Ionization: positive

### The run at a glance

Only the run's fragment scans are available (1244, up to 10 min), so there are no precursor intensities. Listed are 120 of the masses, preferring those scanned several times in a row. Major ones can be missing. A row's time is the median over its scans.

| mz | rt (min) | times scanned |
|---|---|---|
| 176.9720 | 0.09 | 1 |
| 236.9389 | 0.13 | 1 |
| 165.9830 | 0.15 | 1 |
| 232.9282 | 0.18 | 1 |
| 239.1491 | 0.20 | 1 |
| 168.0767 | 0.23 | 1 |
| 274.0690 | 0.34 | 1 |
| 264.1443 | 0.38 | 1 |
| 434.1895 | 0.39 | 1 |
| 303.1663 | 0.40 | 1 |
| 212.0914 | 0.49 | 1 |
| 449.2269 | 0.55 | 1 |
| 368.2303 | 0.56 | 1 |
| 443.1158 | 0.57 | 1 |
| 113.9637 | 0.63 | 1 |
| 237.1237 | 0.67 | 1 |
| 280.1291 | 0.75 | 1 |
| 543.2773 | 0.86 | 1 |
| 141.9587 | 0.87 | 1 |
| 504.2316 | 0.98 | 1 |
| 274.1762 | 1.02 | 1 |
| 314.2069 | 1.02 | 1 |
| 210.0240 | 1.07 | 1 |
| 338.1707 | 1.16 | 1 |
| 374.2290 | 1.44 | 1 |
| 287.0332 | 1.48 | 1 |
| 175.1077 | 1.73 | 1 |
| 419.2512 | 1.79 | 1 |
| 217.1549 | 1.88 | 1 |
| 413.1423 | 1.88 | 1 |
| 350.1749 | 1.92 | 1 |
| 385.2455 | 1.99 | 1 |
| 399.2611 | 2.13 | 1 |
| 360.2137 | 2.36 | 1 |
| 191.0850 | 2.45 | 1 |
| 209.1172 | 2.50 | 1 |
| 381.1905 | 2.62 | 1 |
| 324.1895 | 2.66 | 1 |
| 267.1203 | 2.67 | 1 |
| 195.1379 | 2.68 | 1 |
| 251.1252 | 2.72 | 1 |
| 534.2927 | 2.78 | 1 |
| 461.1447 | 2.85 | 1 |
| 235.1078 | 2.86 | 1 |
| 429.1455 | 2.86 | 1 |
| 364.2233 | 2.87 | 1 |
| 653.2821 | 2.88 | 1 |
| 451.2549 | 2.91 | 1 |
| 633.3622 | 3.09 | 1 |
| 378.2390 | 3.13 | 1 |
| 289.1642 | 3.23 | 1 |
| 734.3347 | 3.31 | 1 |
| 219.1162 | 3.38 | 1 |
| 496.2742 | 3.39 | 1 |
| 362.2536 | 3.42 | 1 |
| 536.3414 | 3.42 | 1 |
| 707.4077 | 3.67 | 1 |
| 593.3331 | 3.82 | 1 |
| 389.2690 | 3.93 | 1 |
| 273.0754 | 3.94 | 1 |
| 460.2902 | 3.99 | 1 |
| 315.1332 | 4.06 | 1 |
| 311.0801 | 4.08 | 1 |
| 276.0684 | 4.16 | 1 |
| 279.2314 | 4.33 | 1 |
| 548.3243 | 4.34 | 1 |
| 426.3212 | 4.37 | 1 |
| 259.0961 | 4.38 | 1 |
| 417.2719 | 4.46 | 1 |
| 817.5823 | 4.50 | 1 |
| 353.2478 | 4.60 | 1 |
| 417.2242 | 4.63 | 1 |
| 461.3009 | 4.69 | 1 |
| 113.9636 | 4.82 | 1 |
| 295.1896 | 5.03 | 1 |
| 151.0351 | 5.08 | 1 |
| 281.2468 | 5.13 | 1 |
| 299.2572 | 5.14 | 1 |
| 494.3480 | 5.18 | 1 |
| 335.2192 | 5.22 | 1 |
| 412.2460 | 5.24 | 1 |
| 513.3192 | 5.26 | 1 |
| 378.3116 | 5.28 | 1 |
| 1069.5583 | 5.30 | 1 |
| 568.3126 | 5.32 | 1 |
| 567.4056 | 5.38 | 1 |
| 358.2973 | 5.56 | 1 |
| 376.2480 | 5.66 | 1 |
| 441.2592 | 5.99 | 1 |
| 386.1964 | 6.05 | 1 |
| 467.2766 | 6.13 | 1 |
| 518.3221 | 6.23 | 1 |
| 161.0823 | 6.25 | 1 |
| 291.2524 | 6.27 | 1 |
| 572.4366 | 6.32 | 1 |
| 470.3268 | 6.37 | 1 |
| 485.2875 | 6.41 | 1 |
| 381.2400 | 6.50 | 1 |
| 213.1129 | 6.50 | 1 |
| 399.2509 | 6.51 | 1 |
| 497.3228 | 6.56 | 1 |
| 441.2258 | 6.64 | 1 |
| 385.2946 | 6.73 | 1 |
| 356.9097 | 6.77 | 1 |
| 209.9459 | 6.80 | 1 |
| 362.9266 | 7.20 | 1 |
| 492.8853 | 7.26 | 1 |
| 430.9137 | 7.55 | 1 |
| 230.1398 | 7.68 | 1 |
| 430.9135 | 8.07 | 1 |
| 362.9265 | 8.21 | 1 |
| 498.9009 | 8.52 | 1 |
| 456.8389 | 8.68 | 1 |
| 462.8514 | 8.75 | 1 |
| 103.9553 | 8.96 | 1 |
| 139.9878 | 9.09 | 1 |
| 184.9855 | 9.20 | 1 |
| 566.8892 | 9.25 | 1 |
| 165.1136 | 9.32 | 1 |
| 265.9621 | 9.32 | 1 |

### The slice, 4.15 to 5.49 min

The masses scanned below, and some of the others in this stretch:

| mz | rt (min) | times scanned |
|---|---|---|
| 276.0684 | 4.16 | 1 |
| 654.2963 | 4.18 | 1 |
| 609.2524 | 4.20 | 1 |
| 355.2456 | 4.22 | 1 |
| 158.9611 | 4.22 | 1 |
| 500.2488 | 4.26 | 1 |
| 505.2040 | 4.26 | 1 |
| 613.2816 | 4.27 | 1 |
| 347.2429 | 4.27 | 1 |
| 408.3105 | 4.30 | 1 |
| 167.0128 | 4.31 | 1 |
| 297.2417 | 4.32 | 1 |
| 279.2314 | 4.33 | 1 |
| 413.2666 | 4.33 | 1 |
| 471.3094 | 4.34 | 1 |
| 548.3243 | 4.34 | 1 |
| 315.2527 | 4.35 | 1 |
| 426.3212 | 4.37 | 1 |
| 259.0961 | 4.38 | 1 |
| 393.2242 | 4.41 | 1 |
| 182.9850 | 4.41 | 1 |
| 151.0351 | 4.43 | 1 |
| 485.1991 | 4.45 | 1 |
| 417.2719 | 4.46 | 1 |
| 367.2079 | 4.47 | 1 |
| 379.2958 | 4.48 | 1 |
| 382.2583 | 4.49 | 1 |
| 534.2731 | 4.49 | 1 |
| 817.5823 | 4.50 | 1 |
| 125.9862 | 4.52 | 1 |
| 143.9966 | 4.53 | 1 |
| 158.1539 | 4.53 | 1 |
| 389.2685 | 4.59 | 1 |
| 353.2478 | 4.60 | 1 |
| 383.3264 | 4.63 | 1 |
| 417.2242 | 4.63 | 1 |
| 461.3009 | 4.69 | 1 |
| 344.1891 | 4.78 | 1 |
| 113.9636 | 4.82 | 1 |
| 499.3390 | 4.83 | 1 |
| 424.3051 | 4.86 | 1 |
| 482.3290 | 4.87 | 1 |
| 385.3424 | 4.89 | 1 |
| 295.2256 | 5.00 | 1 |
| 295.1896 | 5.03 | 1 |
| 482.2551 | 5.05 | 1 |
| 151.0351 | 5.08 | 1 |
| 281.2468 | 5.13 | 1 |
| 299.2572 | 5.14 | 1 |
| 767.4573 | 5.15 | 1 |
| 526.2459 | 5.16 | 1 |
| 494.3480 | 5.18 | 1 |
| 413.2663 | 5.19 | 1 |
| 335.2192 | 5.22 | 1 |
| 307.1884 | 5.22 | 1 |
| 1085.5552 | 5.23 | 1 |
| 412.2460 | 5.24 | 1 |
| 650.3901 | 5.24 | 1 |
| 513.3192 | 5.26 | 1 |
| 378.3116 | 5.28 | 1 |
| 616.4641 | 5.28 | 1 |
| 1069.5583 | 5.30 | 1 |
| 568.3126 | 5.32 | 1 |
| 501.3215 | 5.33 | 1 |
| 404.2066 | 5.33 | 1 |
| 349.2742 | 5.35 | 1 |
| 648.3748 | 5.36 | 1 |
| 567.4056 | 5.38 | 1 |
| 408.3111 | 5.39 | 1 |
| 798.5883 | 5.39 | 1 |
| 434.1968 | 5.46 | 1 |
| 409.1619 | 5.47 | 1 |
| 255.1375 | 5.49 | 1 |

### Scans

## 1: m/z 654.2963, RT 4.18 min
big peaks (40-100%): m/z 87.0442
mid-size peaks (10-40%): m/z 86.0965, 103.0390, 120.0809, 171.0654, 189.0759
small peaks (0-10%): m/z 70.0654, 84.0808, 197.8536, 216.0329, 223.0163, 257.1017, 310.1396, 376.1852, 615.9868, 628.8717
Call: Tentative composition C28H48NO16+.
Assigned peaks: 257.1017 C12H17O6+; 189.0759 C8H13O5+; 171.0654 C8H11O4+; 103.0390 C4H7O3+; 87.0442 C4H7O2+

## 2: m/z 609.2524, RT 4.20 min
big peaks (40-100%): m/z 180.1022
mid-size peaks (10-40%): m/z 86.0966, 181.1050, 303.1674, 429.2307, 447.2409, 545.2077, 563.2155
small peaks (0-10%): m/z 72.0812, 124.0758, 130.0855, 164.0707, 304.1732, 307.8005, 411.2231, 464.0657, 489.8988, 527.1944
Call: Low-mass fragments fit 124.0758 C7H10NO+, 86.0966 C5H12N+, 72.0812 C4H10N+. Often a marker: 86.0966 (leucine or isoleucine immonium); isomers are possible.

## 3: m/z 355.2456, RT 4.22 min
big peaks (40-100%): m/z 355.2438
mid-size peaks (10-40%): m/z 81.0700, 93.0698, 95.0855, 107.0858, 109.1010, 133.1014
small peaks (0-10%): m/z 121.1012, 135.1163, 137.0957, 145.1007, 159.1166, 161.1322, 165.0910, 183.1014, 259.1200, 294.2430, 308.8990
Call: C18H36NaO5+; most likely C18H36O5 as [M+Na]+. No structure assigned. Class: Fatty Acyls. Another ion of the same compound would help confirm this.
Assigned peaks: 355.2438 C18H36NaO5+ (precursor); 183.1014 C10H15O3+; 165.0910 C10H13O2+; 161.1322 C12H17+; 159.1166 C12H15+; 145.1007 C11H13+; 137.0957 C9H13O+; 135.1163 C10H15+; 133.1014 C10H13+; 121.1012 C9H13+; 109.1010 C8H13+; 107.0858 C8H11+; 95.0855 C7H11+; 93.0698 C7H9+; 81.0700 C6H9+

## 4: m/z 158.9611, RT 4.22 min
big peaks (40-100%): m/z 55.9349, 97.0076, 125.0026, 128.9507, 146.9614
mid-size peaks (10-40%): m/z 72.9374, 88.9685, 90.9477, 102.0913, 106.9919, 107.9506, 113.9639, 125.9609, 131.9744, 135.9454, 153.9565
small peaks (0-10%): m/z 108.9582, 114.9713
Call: Likely inorganic or metal-containing ion.

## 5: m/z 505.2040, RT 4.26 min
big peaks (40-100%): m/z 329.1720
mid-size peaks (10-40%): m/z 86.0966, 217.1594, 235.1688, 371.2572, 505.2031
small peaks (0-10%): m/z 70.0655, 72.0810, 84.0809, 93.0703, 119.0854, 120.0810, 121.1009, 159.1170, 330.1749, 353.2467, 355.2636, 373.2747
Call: Losses from the precursor: C6H8O6 to 329.1720. Low-mass fragments fit 159.1170 C12H15+, 120.0810 C8H10N+, 86.0966 C5H12N+. Often a marker: 86.0966 (leucine or isoleucine immonium); isomers are possible.

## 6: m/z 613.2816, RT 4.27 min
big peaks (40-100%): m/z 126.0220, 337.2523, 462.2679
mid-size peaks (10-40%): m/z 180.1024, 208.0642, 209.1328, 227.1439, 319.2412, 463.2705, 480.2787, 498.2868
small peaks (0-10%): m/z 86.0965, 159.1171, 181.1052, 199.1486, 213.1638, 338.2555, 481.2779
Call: Ion formula C26H49N2O10S2+; adduct and structure open. Class: Steroids and steroid derivatives.
Assigned peaks: 480.2787 C22H42NO10+ (loss of C4H7NS2); 227.1439 C16H19O+; 213.1638 C16H21+; 208.0642 C7H14NO4S+; 199.1486 C15H19+; 180.1024 C10H14NO2+; 159.1171 C12H15+; 126.0220 C2H8NO3S+; 86.0965 C5H12N+

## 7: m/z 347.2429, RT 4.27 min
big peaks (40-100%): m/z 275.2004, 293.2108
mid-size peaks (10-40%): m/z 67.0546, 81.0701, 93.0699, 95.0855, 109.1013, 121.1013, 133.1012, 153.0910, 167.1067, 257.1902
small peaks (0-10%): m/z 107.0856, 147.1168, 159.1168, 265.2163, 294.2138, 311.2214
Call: C18H35O6+; most likely C18H34O6 as [M+H]+. No structure assigned. Class: Fatty Acyls.
Assigned peaks: 311.2214 C18H31O4+ (loss of 2 H2O); 293.2108 C18H29O3+ (loss of 3 H2O); 275.2004 C18H27O2+; 265.2163 C17H29O2+; 257.1902 C18H25O+; 167.1067 C10H15O2+; 159.1168 C12H15+; 153.0910 C9H13O2+; 147.1168 C11H15+; 133.1012 C10H13+; 121.1013 C9H13+; 109.1013 C8H13+; 107.0856 C8H11+; 95.0855 C7H11+; 93.0699 C7H9+; 81.0701 C6H9+; 67.0546 C5H7+

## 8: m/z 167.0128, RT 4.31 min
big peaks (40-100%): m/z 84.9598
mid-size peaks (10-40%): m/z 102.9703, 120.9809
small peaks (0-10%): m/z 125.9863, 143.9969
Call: Likely inorganic or metal-containing ion.

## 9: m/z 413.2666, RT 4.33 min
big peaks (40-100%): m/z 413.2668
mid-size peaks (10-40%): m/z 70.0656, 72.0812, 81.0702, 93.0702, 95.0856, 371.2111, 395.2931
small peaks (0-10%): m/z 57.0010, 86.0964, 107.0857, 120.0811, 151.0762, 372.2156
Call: Low-mass fragments fit 151.0762 C9H11O2+, 120.0811 C8H10N+, 107.0857 C8H11+, 95.0856 C7H11+, 93.0702 C7H9+, 86.0964 C5H12N+, 81.0702 C6H9+, 72.0812 C4H10N+, 70.0656 C4H8N+. Often a marker: 120.0811 (phenylalanine immonium), 86.0964 (leucine or isoleucine immonium), 70.0656 (proline immonium); isomers are possible.

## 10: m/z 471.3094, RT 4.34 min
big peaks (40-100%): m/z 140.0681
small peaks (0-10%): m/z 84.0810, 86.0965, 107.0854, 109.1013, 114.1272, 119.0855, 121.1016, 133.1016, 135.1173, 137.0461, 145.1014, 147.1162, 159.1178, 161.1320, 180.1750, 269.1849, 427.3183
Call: Tentative composition C29H43O5+. A better scan would help confirm this. Some main peaks are unassigned, so the spectrum may be mixed.

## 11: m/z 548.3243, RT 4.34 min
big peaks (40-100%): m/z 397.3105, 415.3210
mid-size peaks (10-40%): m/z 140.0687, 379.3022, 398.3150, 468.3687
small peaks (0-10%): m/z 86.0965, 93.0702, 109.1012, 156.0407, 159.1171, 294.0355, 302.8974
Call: Ion formula C27H50NO8S+; adduct and structure open.

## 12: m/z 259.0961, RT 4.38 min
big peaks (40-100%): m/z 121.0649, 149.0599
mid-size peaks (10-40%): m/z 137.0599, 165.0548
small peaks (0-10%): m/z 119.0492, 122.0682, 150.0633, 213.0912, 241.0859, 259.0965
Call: Tentatively O-Desmethylangolensin, CC(C(=O)c1ccc(O)cc1O)c1ccc(O)cc1 (C15H14O4, [M+H]+). Class: Stilbenes.
Candidates for C15H14O4 [M+H]+, with the chance of each: O-Desmethylangolensin, CC(C(=O)c1ccc(O)cc1O)c1ccc(O)cc1 54%; not listed 46%
Assigned peaks: 259.0965 C15H15O4+ (precursor); 213.0912 C14H13O2+ (loss of CH2O2); 165.0548 C9H9O3+ (loss of C6H6O); 149.0599 C9H9O2+ (loss of C6H6O2); 137.0599 C8H9O2+ (loss of C7H6O2); 121.0649 C8H9O+ (loss of C7H6O3); 119.0492 C8H7O+ (loss of C7H8O3)

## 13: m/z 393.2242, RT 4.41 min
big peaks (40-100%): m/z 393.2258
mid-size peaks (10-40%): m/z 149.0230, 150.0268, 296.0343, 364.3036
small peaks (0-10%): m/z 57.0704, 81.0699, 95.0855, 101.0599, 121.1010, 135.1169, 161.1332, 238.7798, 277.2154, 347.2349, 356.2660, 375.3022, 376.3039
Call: Ion formula C20H34NaO6+; adduct and structure open. A better scan would help confirm this.

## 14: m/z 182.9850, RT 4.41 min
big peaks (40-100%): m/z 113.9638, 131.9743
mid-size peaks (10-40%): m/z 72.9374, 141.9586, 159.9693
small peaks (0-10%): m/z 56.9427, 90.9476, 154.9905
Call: Likely inorganic or metal-containing ion.

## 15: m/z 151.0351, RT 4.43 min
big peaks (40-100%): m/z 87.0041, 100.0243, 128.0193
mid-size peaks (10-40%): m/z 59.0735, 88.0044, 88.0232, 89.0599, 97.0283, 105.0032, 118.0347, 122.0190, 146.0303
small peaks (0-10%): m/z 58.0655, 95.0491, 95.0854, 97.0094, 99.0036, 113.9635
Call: Reads as magnesium adduct ion (MgC5H7N2O2+).

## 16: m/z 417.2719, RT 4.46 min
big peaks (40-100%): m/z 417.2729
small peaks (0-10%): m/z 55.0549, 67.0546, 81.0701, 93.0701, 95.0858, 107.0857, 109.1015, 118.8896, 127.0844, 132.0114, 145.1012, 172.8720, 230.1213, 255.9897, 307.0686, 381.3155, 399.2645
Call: C22H38N2NaO4+; most likely C22H38N2O4 as [M+Na]+. No structure assigned. Another ion of the same compound would help confirm this.
Assigned peaks: 417.2729 C22H38N2NaO4+ (precursor); 145.1012 C11H13+; 127.0844 C4H12N2NaO+; 109.1015 C8H13+; 107.0857 C8H11+; 95.0858 C7H11+; 93.0701 C7H9+; 81.0701 C6H9+; 67.0546 C5H7+; 55.0549 C4H7+

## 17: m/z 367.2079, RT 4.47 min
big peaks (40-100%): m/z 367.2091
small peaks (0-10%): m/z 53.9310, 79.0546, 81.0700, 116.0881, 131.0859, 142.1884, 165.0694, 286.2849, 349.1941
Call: Tentative composition C18H32NaO6+. Another ion of the same compound would help confirm this.

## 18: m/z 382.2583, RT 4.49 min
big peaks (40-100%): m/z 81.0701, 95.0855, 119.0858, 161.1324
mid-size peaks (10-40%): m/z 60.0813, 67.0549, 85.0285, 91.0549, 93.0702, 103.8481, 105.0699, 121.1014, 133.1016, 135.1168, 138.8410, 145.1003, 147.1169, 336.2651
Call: Tentative formulas, best first: C21H36NO5+, score 0.88. Assuming C21H36NO5+: assigned product ions: 161.1324 C12H17+, 147.1169 C11H15+, 135.1168 C10H15+, 133.1016 C10H13+, 121.1014 C9H13+, 119.0858 C9H11+, 105.0699 C8H9+, 95.0855 C7H11+, 93.0702 C7H9+, 91.0549 C7H7+, 85.0285 C4H5O2+, 81.0701 C6H9+, 67.0549 C5H7+, 60.0813 C3H10N+.

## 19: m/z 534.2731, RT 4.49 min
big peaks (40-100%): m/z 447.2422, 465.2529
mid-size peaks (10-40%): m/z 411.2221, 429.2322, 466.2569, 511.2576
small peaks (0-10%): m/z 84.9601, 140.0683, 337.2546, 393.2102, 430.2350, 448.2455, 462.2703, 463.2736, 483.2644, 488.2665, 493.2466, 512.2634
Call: Tentative formulas, best first: C25H44NO9S+, score 0.47.

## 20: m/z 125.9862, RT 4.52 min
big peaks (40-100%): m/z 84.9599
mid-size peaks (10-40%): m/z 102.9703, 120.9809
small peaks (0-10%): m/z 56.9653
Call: Reads as calcium adduct ion (CaC3H4NO2+).

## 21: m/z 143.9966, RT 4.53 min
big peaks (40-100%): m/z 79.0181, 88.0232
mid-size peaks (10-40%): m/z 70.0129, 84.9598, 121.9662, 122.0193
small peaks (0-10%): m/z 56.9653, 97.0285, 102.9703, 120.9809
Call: Likely inorganic or metal-containing ion. A better scan would help confirm this.

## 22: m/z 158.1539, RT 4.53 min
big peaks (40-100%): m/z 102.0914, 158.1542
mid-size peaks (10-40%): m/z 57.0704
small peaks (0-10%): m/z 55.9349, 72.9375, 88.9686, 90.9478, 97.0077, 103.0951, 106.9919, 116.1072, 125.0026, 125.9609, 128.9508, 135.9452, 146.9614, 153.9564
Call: C9H20NO+; most likely C9H19NO as [M+H]+. No structure assigned.
Candidates for C9H19NO [M+H]+, with the chance of each: 3-methyl-N-(2-methylpropyl)butanamide, CC(C)CNC(=O)CC(C)C 6%; N-(2-methylpropyl)pentanamide, CCCCC(=O)NCC(C)C 6%; N,N-dibutylformamide, CCCCN(C=O)CCCC 5%; not listed 83%
Assigned peaks: 158.1542 C9H20NO+ (precursor); 102.0914 C5H12NO+ (loss of C4H8); 57.0704 C4H9+ (loss of C5H11NO)

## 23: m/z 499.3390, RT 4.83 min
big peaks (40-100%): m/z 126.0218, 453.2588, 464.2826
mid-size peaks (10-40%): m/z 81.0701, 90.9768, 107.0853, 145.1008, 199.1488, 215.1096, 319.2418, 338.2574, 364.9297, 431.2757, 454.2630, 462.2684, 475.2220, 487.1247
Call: Losses from the precursor: C5H8 to 431.2757. Low-mass fragments fit 145.1008 C11H13+, 107.0853 C8H11+, 81.0701 C6H9+.

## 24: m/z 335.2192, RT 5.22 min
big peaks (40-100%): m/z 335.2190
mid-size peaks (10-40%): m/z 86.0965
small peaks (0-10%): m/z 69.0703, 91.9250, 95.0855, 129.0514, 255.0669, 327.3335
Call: Low-mass fragments fit 95.0855 C7H11+, 86.0965 C5H12N+, 69.0703 C5H9+. Often a marker: 86.0965 (leucine or isoleucine immonium); isomers are possible.

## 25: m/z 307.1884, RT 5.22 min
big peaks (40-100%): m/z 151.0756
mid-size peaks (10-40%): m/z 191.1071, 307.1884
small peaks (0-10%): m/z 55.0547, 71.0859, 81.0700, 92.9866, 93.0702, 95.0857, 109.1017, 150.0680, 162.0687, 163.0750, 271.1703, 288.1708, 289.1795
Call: Tentatively 5'-Carboxy-gamma-chromanol, Cc1c(O)cc2c(c1C)OC(C)(CCCC(C)C(=O)O)CC2 (C18H26O4, [M+H]+).
Candidates for C18H26O4 [M+H]+, with the chance of each: 5'-Carboxy-gamma-chromanol, Cc1c(O)cc2c(c1C)OC(C)(CCCC(C)C(=O)O)CC2 68%; not listed 32%
Assigned peaks: 307.1884 C18H27O4+ (precursor); 271.1703 C18H23O2+ (loss of 2 H2O); 191.1071 C12H15O2+ (loss of C6H12O2); 151.0756 C9H11O2+ (loss of C9H16O2); 95.0857 C7H11+

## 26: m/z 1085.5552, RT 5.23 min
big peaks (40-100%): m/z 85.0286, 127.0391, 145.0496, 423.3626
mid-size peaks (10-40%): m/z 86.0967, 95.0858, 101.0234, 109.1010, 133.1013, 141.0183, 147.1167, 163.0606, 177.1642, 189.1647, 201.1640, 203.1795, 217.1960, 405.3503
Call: Low-mass fragments fit 147.1167 C11H15+, 133.1013 C10H13+, 127.0391 C6H7O3+, 109.1010 C8H13+, 101.0234 C4H5O3+, 95.0858 C7H11+, 86.0967 C5H12N+, 85.0286 C4H5O2+. Often a marker: 86.0967 (leucine or isoleucine immonium); isomers are possible.

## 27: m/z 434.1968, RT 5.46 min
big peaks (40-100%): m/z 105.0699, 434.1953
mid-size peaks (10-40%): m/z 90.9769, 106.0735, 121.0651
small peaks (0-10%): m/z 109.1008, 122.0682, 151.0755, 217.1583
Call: Low-mass fragments fit 121.0651 C8H9O+, 109.1008 C8H13+, 105.0699 C8H9+.

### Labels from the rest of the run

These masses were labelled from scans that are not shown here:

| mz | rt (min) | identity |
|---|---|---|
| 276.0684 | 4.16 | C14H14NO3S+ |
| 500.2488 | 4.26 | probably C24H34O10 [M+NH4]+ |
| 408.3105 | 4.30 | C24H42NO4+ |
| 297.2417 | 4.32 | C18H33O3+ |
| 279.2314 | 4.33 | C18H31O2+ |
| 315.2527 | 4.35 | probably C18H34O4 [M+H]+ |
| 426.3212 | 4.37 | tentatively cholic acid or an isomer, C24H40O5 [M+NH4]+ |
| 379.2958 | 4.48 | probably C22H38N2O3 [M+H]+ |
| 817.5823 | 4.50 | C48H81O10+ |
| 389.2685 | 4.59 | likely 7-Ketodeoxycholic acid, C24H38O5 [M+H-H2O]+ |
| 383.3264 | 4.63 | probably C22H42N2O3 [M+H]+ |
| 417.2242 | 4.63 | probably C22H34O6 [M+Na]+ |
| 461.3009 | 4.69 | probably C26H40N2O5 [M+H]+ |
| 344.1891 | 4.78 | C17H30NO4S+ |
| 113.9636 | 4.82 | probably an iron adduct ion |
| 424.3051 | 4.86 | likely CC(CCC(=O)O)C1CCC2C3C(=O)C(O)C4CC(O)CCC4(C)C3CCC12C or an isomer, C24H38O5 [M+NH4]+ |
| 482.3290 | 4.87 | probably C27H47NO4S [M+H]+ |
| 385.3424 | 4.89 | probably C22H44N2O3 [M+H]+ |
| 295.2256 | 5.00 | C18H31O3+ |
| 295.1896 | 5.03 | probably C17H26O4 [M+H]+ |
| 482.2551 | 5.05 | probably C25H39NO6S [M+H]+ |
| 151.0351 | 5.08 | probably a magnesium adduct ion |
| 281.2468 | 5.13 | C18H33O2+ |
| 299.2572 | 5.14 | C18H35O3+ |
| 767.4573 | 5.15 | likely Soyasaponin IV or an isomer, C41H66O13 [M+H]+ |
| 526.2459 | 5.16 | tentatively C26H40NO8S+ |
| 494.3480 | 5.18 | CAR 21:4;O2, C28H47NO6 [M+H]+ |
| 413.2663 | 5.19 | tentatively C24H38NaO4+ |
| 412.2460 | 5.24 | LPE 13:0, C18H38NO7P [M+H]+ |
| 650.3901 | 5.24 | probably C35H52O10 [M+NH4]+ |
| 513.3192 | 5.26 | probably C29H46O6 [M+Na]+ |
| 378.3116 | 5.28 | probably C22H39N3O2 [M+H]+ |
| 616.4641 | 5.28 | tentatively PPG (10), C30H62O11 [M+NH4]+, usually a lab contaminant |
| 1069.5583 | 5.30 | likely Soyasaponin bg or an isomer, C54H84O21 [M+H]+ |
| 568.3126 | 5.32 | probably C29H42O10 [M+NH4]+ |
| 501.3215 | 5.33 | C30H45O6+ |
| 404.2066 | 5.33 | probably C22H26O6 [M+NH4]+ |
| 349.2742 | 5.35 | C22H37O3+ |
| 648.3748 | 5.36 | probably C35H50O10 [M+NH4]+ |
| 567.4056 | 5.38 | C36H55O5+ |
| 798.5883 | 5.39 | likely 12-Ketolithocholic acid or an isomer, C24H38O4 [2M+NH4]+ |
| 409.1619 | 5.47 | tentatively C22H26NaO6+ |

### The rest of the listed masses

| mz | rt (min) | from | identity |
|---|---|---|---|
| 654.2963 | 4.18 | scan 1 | tentatively C28H48NO16+ |
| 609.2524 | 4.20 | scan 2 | unknown |
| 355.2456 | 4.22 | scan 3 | probably C18H36O5 [M+Na]+ |
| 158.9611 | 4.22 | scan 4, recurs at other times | probably an inorganic or metal-containing ion (perhaps background, or a peak's tail) |
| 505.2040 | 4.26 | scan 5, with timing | probably [M+Na]+ of the molecule that gives 500.2488 (C24H34O10) |
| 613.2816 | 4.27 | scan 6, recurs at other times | C26H49N2O10S2+ (perhaps background, or a peak's tail) |
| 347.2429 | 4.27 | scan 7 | probably C18H34O6 [M+H]+ |
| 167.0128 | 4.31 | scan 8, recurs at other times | probably an inorganic or metal-containing ion (perhaps background, or a peak's tail) |
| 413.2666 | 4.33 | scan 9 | unknown |
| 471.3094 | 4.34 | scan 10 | tentatively C29H43O5+ (the spectrum may be mixed) |
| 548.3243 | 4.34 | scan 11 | probably C27H50NO8S+ |
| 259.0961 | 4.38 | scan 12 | tentatively O-Desmethylangolensin, C15H14O4 [M+H]+ |
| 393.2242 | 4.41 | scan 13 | probably C20H34NaO6+ |
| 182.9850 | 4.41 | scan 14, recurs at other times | probably an inorganic or metal-containing ion (perhaps background, or a peak's tail) |
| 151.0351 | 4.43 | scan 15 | probably a magnesium adduct ion |
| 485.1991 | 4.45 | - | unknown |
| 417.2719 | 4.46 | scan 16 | probably C22H38N2O4 [M+Na]+ |
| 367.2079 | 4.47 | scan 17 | tentatively C18H32NaO6+ |
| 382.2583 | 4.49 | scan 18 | unknown |
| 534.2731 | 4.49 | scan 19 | unknown |
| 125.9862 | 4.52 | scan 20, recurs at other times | probably a calcium adduct ion (perhaps background, or a peak's tail) |
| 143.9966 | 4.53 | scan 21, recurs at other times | probably an inorganic or metal-containing ion (perhaps background, or a peak's tail) |
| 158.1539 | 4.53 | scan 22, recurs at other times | probably C9H19NO [M+H]+ (perhaps background, or a peak's tail) |
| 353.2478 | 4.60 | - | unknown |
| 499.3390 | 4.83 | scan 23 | unknown |
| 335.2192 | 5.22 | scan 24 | unknown |
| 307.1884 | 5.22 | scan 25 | tentatively 5'-Carboxy-gamma-chromanol, C18H26O4 [M+H]+ |
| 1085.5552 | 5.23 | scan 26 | unknown |
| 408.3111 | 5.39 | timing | probably [M+NH4]+ of the molecule that gives 798.5883 (likely 12-Ketolithocholic acid or an isomer) |
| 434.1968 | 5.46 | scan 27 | unknown |
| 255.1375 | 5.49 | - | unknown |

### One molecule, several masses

- At 4.26 min, 2 masses probably come from one molecule, C24H34O10: 500.2488 [M+NH4]+ and 505.2040 [M+Na]+.
- At 5.39 min, 2 masses probably come from one molecule, likely 12-Ketolithocholic acid or an isomer (C24H38O4): 798.5883 [2M+NH4]+ and 408.3111 [M+NH4]+.